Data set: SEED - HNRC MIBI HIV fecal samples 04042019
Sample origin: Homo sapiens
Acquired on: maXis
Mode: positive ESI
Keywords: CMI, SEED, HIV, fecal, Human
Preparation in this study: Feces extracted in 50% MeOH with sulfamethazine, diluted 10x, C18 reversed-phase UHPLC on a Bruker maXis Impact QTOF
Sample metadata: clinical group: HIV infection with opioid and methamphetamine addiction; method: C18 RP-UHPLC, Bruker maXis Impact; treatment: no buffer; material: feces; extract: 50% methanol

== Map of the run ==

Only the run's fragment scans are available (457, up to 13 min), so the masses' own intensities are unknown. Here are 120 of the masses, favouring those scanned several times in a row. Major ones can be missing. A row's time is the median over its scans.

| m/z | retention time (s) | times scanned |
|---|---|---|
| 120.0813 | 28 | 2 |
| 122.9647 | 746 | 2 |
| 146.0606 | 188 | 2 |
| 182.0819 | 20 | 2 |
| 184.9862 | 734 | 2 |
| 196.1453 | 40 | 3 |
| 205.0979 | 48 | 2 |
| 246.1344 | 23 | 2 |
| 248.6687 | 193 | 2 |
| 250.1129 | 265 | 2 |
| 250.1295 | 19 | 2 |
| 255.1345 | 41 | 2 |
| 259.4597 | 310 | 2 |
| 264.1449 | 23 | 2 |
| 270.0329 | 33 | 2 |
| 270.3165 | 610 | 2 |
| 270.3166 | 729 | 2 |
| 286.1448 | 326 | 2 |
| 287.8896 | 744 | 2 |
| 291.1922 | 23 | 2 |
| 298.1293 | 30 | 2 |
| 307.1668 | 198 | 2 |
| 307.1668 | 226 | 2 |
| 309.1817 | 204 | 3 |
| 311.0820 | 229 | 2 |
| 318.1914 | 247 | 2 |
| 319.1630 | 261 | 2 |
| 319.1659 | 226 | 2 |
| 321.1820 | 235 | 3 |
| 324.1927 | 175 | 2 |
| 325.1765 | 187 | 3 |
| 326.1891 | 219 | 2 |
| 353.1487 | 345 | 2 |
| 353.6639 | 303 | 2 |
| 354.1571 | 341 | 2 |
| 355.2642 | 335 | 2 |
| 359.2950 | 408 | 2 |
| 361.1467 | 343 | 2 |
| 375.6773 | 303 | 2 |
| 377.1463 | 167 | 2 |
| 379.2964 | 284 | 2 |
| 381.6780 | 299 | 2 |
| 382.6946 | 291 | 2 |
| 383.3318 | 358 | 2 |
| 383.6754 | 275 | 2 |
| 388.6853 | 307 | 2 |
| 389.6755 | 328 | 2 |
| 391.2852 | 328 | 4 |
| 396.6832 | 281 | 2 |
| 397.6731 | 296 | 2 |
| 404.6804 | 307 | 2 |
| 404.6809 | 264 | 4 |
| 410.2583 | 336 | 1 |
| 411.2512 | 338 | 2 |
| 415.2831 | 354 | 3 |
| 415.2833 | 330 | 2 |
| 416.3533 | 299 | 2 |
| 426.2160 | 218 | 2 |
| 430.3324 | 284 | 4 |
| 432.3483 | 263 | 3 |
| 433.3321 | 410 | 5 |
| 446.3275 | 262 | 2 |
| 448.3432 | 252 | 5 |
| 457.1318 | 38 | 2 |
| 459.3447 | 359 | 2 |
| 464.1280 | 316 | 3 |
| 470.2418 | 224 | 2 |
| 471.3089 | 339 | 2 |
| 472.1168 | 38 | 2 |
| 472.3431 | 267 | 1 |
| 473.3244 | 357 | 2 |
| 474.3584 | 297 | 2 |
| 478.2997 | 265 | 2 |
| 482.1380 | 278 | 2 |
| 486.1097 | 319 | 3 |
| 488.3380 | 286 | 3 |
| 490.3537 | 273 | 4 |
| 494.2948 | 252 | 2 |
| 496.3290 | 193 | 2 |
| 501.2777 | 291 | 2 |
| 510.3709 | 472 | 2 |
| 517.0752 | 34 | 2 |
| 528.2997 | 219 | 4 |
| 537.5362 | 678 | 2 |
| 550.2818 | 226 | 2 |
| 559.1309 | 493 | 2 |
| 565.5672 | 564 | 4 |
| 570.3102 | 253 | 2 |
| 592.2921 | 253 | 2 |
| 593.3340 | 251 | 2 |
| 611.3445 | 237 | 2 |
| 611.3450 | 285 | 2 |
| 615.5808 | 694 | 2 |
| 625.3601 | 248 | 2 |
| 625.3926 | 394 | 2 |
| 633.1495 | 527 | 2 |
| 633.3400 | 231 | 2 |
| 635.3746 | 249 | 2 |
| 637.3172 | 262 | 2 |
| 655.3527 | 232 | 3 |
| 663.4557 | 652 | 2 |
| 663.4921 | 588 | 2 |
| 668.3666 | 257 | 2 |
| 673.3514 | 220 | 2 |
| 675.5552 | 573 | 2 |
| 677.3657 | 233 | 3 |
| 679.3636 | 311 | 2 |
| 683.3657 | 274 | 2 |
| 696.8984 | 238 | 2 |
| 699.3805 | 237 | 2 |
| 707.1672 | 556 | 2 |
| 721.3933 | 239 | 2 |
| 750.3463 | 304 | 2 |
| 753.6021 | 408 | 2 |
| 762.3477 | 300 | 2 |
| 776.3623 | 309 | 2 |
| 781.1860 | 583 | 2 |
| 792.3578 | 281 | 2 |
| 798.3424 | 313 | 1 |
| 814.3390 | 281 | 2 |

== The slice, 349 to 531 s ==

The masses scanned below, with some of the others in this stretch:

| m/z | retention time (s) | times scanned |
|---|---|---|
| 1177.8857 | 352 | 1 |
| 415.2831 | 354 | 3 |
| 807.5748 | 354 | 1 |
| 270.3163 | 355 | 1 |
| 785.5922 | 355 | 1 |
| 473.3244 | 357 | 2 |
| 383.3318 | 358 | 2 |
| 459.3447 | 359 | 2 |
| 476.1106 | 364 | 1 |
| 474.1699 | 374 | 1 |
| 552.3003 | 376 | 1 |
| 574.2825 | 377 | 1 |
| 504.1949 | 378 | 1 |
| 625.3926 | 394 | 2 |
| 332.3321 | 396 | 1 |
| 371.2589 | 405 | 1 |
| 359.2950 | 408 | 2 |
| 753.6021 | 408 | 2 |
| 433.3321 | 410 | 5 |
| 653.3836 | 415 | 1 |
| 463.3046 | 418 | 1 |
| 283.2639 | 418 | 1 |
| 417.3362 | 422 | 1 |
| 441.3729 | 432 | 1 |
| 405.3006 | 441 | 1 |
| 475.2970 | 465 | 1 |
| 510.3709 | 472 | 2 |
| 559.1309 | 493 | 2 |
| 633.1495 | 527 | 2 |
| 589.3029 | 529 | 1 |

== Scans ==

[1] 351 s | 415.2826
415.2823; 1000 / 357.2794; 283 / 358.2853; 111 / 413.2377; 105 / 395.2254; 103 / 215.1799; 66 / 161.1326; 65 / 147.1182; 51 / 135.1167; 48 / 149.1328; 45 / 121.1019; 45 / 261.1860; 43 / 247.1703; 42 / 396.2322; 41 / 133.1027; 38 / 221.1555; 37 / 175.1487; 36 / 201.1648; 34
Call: The ion is C24H40NaO4+.
Peak assignments: m/z 121.1019 C9H13+; m/z 135.1167 C10H15+; m/z 147.1182 C11H15+; m/z 149.1328 C11H17+; m/z 161.1326 C12H17+; m/z 175.1487 C13H19+; m/z 201.1648 C15H21+; m/z 215.1799 C16H23+; m/z 221.1555 C14H21O2+ (loss of C10H19NaO2); m/z 247.1703 C16H23O2+ (loss of C8H17NaO2); m/z 261.1860 C17H25O2+ (loss of C7H15NaO2); m/z 415.2823 precursor

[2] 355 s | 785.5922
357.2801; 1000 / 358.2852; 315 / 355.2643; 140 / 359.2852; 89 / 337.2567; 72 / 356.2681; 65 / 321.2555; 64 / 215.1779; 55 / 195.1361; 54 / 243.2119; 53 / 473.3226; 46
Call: Tentative composition C48H81O8+. A better scan would help confirm this.
Peak assignments: m/z 243.2119 C18H27+; m/z 355.2643 C24H35O2+; m/z 357.2801 C24H37O2+

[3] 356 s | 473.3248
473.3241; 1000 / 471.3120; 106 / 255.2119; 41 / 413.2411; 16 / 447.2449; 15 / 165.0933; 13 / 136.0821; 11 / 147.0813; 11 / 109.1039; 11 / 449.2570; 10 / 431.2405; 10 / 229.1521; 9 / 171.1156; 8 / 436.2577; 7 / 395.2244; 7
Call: Tentative composition C27H46NaO5+. A better scan would help confirm this.

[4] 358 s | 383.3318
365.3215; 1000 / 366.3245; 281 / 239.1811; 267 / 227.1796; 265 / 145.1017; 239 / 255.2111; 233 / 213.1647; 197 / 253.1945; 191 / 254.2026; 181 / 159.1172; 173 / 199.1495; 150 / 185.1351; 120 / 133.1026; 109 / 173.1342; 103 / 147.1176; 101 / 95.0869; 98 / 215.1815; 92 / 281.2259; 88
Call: Ion C27H43O+, likely [M+H-2H2O]+ of C27H46O3; structure open.
Peak assignments: m/z 95.0869 C7H11+; m/z 133.1026 C10H13+; m/z 145.1017 C11H13+; m/z 147.1176 C11H15+; m/z 159.1172 C12H15+; m/z 199.1495 C15H19+ (loss of C12H24O); m/z 213.1647 C16H21+ (loss of C11H22O); m/z 227.1796 C17H23+ (loss of C10H20O); m/z 239.1811 C18H23+ (loss of C9H20O); m/z 254.2026 C19H26+•; m/z 255.2111 C19H27+ (loss of C8H16O); m/z 281.2259 C21H29+ (loss of C6H14O); m/z 365.3215 C27H41+ (loss of H2O)

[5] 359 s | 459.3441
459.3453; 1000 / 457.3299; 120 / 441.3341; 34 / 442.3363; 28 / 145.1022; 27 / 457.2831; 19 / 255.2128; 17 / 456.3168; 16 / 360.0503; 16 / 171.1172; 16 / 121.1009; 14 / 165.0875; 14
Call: Formula only (level 4): C24H46N2O6, [M+H]+.
Peak assignments: m/z 121.1009 C9H13+; m/z 145.1022 C11H13+; m/z 165.0875 C5H13N2O4+; m/z 171.1172 C13H15+; m/z 441.3341 C24H45N2O5+ (loss of H2O); m/z 459.3453 precursor

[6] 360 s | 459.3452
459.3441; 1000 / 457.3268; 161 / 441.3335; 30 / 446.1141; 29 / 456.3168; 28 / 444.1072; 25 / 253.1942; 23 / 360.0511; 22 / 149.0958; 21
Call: Mass differences fit H2O to 441.3335. Ranked ion formulas (unconfirmed): C24H47N2O6+ 0.31. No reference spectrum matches.

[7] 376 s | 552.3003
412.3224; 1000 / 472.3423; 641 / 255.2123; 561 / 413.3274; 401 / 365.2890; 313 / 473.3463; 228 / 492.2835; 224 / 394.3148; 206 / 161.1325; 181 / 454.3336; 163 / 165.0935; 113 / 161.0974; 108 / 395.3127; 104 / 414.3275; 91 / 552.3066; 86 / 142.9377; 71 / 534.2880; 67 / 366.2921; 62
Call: Ion C29H46NO7S+, likely [M+H]+ of C29H45NO7S; structure open.
Peak assignments: m/z 161.0974 C11H13O+; m/z 161.1325 C12H17+; m/z 255.2123 C19H27+; m/z 365.2890 C23H41OS+ (loss of C6H5NO6); m/z 412.3224 C27H42NO2+ (loss of C2H4O5S); m/z 454.3336 C29H44NO3+ (loss of H2O4S); m/z 472.3423 C29H46NO4+ (loss of SO3); m/z 534.2880 C29H44NO6S+ (loss of H2O); m/z 552.3066 precursor

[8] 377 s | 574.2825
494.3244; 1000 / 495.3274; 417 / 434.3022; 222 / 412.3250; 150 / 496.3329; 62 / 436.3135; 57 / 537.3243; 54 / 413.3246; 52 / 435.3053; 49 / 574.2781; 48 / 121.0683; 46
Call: Appears at about the same time as scan 7, and the two masses fit one molecule, C29H45NO7S, as [M+H]+ there and [M+Na]+ here. The ion is then C29H45NNaO7S+.
Peak assignments: m/z 121.0683 C5H13OS+; m/z 494.3244 C29H45NNaO4+ (loss of SO3); m/z 574.2781 precursor

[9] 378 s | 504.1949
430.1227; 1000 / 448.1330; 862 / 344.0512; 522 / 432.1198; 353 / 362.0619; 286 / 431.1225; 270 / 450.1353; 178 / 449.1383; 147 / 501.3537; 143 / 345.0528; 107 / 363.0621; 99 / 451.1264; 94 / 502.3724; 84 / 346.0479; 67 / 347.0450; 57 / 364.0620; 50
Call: Tentative composition C31H28FNNaO3+. Another ion of the same compound would help confirm this.
Peak assignments: m/z 430.1227 C27H18FNNaO2+ (loss of C4H10O); m/z 448.1330 C27H20FNNaO3+ (loss of C4H8)

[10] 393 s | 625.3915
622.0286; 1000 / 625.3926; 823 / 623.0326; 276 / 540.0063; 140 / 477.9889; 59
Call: Tentative composition C32H58NaO10+. Another ion of the same compound would help confirm this. Much of the strong signal is not assigned to this ion.

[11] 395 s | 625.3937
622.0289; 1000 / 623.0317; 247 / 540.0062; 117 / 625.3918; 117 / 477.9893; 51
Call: The ion is C32H58NaO10+. Another ion of the same compound would help confirm this. Much of the strong signal is not assigned to this ion.

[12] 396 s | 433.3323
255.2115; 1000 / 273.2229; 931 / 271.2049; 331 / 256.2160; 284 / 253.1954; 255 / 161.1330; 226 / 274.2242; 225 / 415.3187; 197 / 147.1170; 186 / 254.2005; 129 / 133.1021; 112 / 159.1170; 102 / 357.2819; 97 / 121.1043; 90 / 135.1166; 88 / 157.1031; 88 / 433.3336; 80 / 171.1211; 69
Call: Ion C27H45O4+, likely [M+H-H2O]+ of C27H46O5; structure open. Class: Steroids and steroid derivatives. A better scan would help confirm this.
Peak assignments: m/z 133.1021 C10H13+; m/z 135.1166 C10H15+; m/z 147.1170 C11H15+; m/z 159.1170 C12H15+; m/z 161.1330 C12H17+; m/z 255.2115 C19H27+ (loss of C8H18O4); m/z 273.2229 C19H29O+ (loss of C8H16O3); m/z 357.2819 C24H37O2+ (loss of C3H8O2); m/z 433.3336 precursor

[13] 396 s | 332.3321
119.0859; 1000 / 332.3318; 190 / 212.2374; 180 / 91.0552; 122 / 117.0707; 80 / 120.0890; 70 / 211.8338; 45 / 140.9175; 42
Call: The ion is C23H42N+.
Peak assignments: m/z 91.0552 C7H7+; m/z 117.0707 C9H9+; m/z 119.0859 C9H11+; m/z 212.2374 C14H30N+ (loss of C9H12); m/z 332.3318 precursor

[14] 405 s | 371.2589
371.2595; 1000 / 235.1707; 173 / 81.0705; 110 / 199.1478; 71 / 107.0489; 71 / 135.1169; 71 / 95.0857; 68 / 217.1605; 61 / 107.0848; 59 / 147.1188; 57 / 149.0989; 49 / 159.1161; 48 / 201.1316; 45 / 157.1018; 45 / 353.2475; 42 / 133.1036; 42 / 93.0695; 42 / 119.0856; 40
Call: Ion C24H35O3+, likely [M+H]+ of C24H34O3; structure open. Class: Steroids and steroid derivatives.
Candidates for C24H34O3 [M+H]+, with the chance of each: CC(CCC(=O)O)C1CCC2C3C(=O)C=C4C=CCCC4(C)C3CCC12C (in silico) 11%; CC12CCC(O)CC1=CC(=O)C1C2CCC2(C)C1CC(O)C2C1=CCCC1 10%; CC(CCC(=O)O)C1CCC2C3=CC=C4CC(=O)CCC4(C)C3CCC21C 6%; not listed 73%
Peak assignments: m/z 81.0705 C6H9+; m/z 93.0695 C7H9+; m/z 95.0857 C7H11+; m/z 107.0489 C7H7O+; m/z 119.0856 C9H11+; m/z 135.1169 C10H15+; m/z 157.1018 C12H13+; m/z 217.1605 C15H21O+ (loss of C9H14O2); m/z 235.1707 C15H23O2+ (loss of C9H12O); m/z 353.2475 C24H33O2+ (loss of H2O); m/z 371.2595 precursor

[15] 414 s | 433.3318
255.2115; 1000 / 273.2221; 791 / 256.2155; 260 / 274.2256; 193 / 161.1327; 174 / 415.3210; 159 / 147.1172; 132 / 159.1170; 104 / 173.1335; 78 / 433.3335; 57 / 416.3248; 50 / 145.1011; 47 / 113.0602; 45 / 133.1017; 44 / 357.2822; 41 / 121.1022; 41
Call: [M+H]+ of C27H44O4; a weak lead is Barbourgenin, CC1C2C(CC3C4CCC5CC(O)CCC5(C)C4CCC32C)OC12CCC(CO)CO2 or something close to it.
Peak assignments: m/z 113.0602 C6H9O2+; m/z 121.1022 C9H13+; m/z 133.1017 C10H13+; m/z 145.1011 C11H13+; m/z 147.1172 C11H15+; m/z 159.1170 C12H15+; m/z 161.1327 C12H17+; m/z 173.1335 C13H17+; m/z 255.2115 C19H27+ (loss of C8H18O4); m/z 273.2221 C19H29O+ (loss of C8H16O3); m/z 415.3210 C27H43O3+ (loss of H2O); m/z 433.3335 precursor

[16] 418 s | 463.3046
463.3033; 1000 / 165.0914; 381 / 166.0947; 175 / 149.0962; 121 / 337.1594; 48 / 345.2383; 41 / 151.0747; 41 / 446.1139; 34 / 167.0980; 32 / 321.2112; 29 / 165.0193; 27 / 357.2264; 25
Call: Tentative composition C25H44NaO6+. A better scan would help confirm this.
Peak assignments: m/z 149.0962 C10H13O+; m/z 165.0193 C8H5O4+; m/z 165.0914 C10H13O2+; m/z 357.2264 C17H34NaO6+ (loss of C8H10); m/z 463.3033 precursor

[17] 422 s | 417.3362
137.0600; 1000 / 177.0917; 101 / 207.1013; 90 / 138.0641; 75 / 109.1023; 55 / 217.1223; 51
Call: Tentative composition C27H45O3+.
Peak assignments: m/z 109.1023 C8H13+; m/z 137.0600 C8H9O2+; m/z 177.0917 C11H13O2+; m/z 207.1013 C12H15O3+; m/z 217.1223 C14H17O2+

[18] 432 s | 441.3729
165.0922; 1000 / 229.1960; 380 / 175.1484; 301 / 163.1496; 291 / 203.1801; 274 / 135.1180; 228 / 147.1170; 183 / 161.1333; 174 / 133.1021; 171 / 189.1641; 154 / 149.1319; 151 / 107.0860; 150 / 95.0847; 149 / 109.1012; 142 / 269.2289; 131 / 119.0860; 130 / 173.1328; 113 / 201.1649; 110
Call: [M+H]+ of C30H48O2; best candidate, uncertain: Soyaspongenol C, CC1(C)C=CC2(C)CCC3(C)C(=CCC4C5(C)CCC(O)C(C)(CO)C5CCC43C)C2C1.
Candidates for C30H48O2 [M+H]+, with the chance of each: Soyaspongenol C, CC1(C)C=CC2(C)CCC3(C)C(=CCC4C5(C)CCC(O)C(C)(CO)C5CCC43C)C2C1 59%; allobetulone, CC1(C)CCC23CCC4(C)C(CCC5C6(C)CCC(=O)C(C)(C)C6CCC54C)C2C1OC3 8%; Karounidiol, CC1(CO)CCC2(C)CCC3(C)C4=CCC5C(C)(CCC(O)C5(C)C)C4=CCC3(C)C2C1 6%; Mupinensisone, CC1(CO)CCC2(C)CCC3(C)C(=CCC4C5(C)CCC(=O)C(C)(C)C5CCC43C)C2C1 4%; not listed 23%
Peak assignments: m/z 107.0860 C8H11+; m/z 109.1012 C8H13+; m/z 119.0860 C9H11+; m/z 133.1021 C10H13+; m/z 135.1180 C10H15+; m/z 147.1170 C11H15+; m/z 161.1333 C12H17+; m/z 163.1496 C12H19+; m/z 165.0922 C10H13O2+; m/z 173.1328 C13H17+; m/z 175.1484 C13H19+; m/z 189.1641 C14H21+; m/z 201.1649 C15H21+; m/z 203.1801 C15H23+; m/z 229.1960 C17H25+

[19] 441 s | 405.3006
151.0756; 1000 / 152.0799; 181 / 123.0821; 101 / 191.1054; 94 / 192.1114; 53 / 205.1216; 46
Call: [M+H]+ of C25H40O4; a weak lead is 11'-Carboxy-gamma-chromanol, Cc1c(O)cc2c(c1C)OC(C)(CCCC(C)CCCC(C)CCC(=O)O)CC2 or something close to it. A better scan would help confirm this.
Peak assignments: m/z 151.0756 C9H11O2+

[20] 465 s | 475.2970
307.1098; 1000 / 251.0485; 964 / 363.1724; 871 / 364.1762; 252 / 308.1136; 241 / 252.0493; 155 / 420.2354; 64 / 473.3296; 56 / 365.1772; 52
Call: Ion C28H44O4P+, likely [M+H]+ of C28H43O4P; structure open.
Peak assignments: m/z 251.0485 C12H12O4P+; m/z 307.1098 C16H20O4P+ (loss of C12H24); m/z 363.1724 C20H28O4P+ (loss of C8H16)

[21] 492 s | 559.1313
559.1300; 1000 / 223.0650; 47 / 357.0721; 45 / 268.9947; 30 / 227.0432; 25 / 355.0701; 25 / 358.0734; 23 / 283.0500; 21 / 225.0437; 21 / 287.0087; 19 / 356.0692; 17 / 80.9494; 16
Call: Reads as siloxane background ion. A better scan would help confirm this.

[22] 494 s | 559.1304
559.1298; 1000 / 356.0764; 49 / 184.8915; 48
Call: Reads as siloxane background ion. A better scan would help confirm this.

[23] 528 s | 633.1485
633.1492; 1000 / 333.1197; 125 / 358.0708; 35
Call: Reads as siloxane background ion. A better scan would help confirm this.

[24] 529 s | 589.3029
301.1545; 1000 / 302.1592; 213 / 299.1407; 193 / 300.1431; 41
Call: Ion C33H41N4O6+, likely [M+H]+ of C33H40N4O6; structure open. Class: Tetrapyrroles and derivatives.
Candidates for C33H40N4O6 [M+H]+, with the chance of each: CCC1=C(C)C(=Cc2[nH]c(Cc3[nH]c(C=C4NC(=O)C(CC)=C4C)c(C)c3CCC(=O)O)c(CCC(=O)O)c2C)NC1=O 25%; CCC1=C(C)C(=Cc2[nH]c(Cc3[nH]c(C=C4NC(=O)C(C)=C4CC)c(C)c3CCC(=O)O)c(CCC(=O)O)c2C)NC1=O 20%; CCC1=C(C)C(=O)N=C1Cc1[nH]c(Cc2[nH]c(CC3=NC(=O)C(C)=C3CC)c(C)c2CCC(=O)O)c(CCC(=O)O)c1C 6%; CCC1=C(C)C(=O)NC1=Cc1[nH]c(Cc2[nH]c(CC3=NC(=O)C(C)=C3CC)c(CCC(=O)O)c2C)c(C)c1CCC(=O)O 4%; not listed 45%
Peak assignments: m/z 299.1407 C17H19N2O3+; m/z 301.1545 C17H21N2O3+

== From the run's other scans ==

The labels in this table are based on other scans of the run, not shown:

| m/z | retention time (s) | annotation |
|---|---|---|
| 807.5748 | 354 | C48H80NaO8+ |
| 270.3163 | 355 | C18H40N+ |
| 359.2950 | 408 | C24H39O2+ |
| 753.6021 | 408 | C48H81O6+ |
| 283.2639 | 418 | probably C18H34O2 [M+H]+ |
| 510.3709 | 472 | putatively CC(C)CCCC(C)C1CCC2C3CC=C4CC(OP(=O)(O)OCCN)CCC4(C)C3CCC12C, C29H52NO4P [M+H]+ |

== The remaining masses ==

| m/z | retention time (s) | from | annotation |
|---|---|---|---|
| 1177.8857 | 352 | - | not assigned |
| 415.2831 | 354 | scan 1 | C24H40NaO4+ |
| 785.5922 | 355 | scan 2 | tentatively C48H81O8+ |
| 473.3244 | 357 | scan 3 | tentatively C27H46NaO5+ |
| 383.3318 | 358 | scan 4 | probably C27H46O3 [M+H-2H2O]+ |
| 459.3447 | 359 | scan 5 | probably C24H46N2O6 [M+H]+ |
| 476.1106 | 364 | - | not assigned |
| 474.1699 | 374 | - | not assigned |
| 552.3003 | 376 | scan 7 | probably C29H45NO7S [M+H]+ |
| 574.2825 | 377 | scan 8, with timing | probably [M+Na]+ of the molecule that gives 552.3003 (C29H45NO7S) |
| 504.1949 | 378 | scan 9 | tentatively C31H28FNNaO3+ |
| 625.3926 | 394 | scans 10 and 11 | tentatively C32H58NaO10+ (the spectrum may be mixed) |
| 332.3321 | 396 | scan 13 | C23H42N+ |
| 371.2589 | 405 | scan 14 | probably C24H34O3 [M+H]+ |
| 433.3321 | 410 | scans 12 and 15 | tentatively Barbourgenin or an isomer, C27H44O4 [M+H]+ |
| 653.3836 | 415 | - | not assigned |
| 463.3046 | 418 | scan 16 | tentatively C25H44NaO6+ |
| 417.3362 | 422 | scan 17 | tentatively C27H45O3+ |
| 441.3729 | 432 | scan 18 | tentatively Soyaspongenol C, C30H48O2 [M+H]+ |
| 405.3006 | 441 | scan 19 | tentatively 11'-Carboxy-gamma-chromanol or an isomer, C25H40O4 [M+H]+ |
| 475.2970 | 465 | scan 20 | probably C28H43O4P [M+H]+ |
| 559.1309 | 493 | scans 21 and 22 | probably a siloxane background ion |
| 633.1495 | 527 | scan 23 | probably a siloxane background ion |
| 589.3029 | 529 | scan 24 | probably C33H40N4O6 [M+H]+ |

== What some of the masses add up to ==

- At 376 s, 2 masses probably come from one molecule, C29H45NO7S: 552.3003 [M+H]+ and 574.2825 [M+Na]+.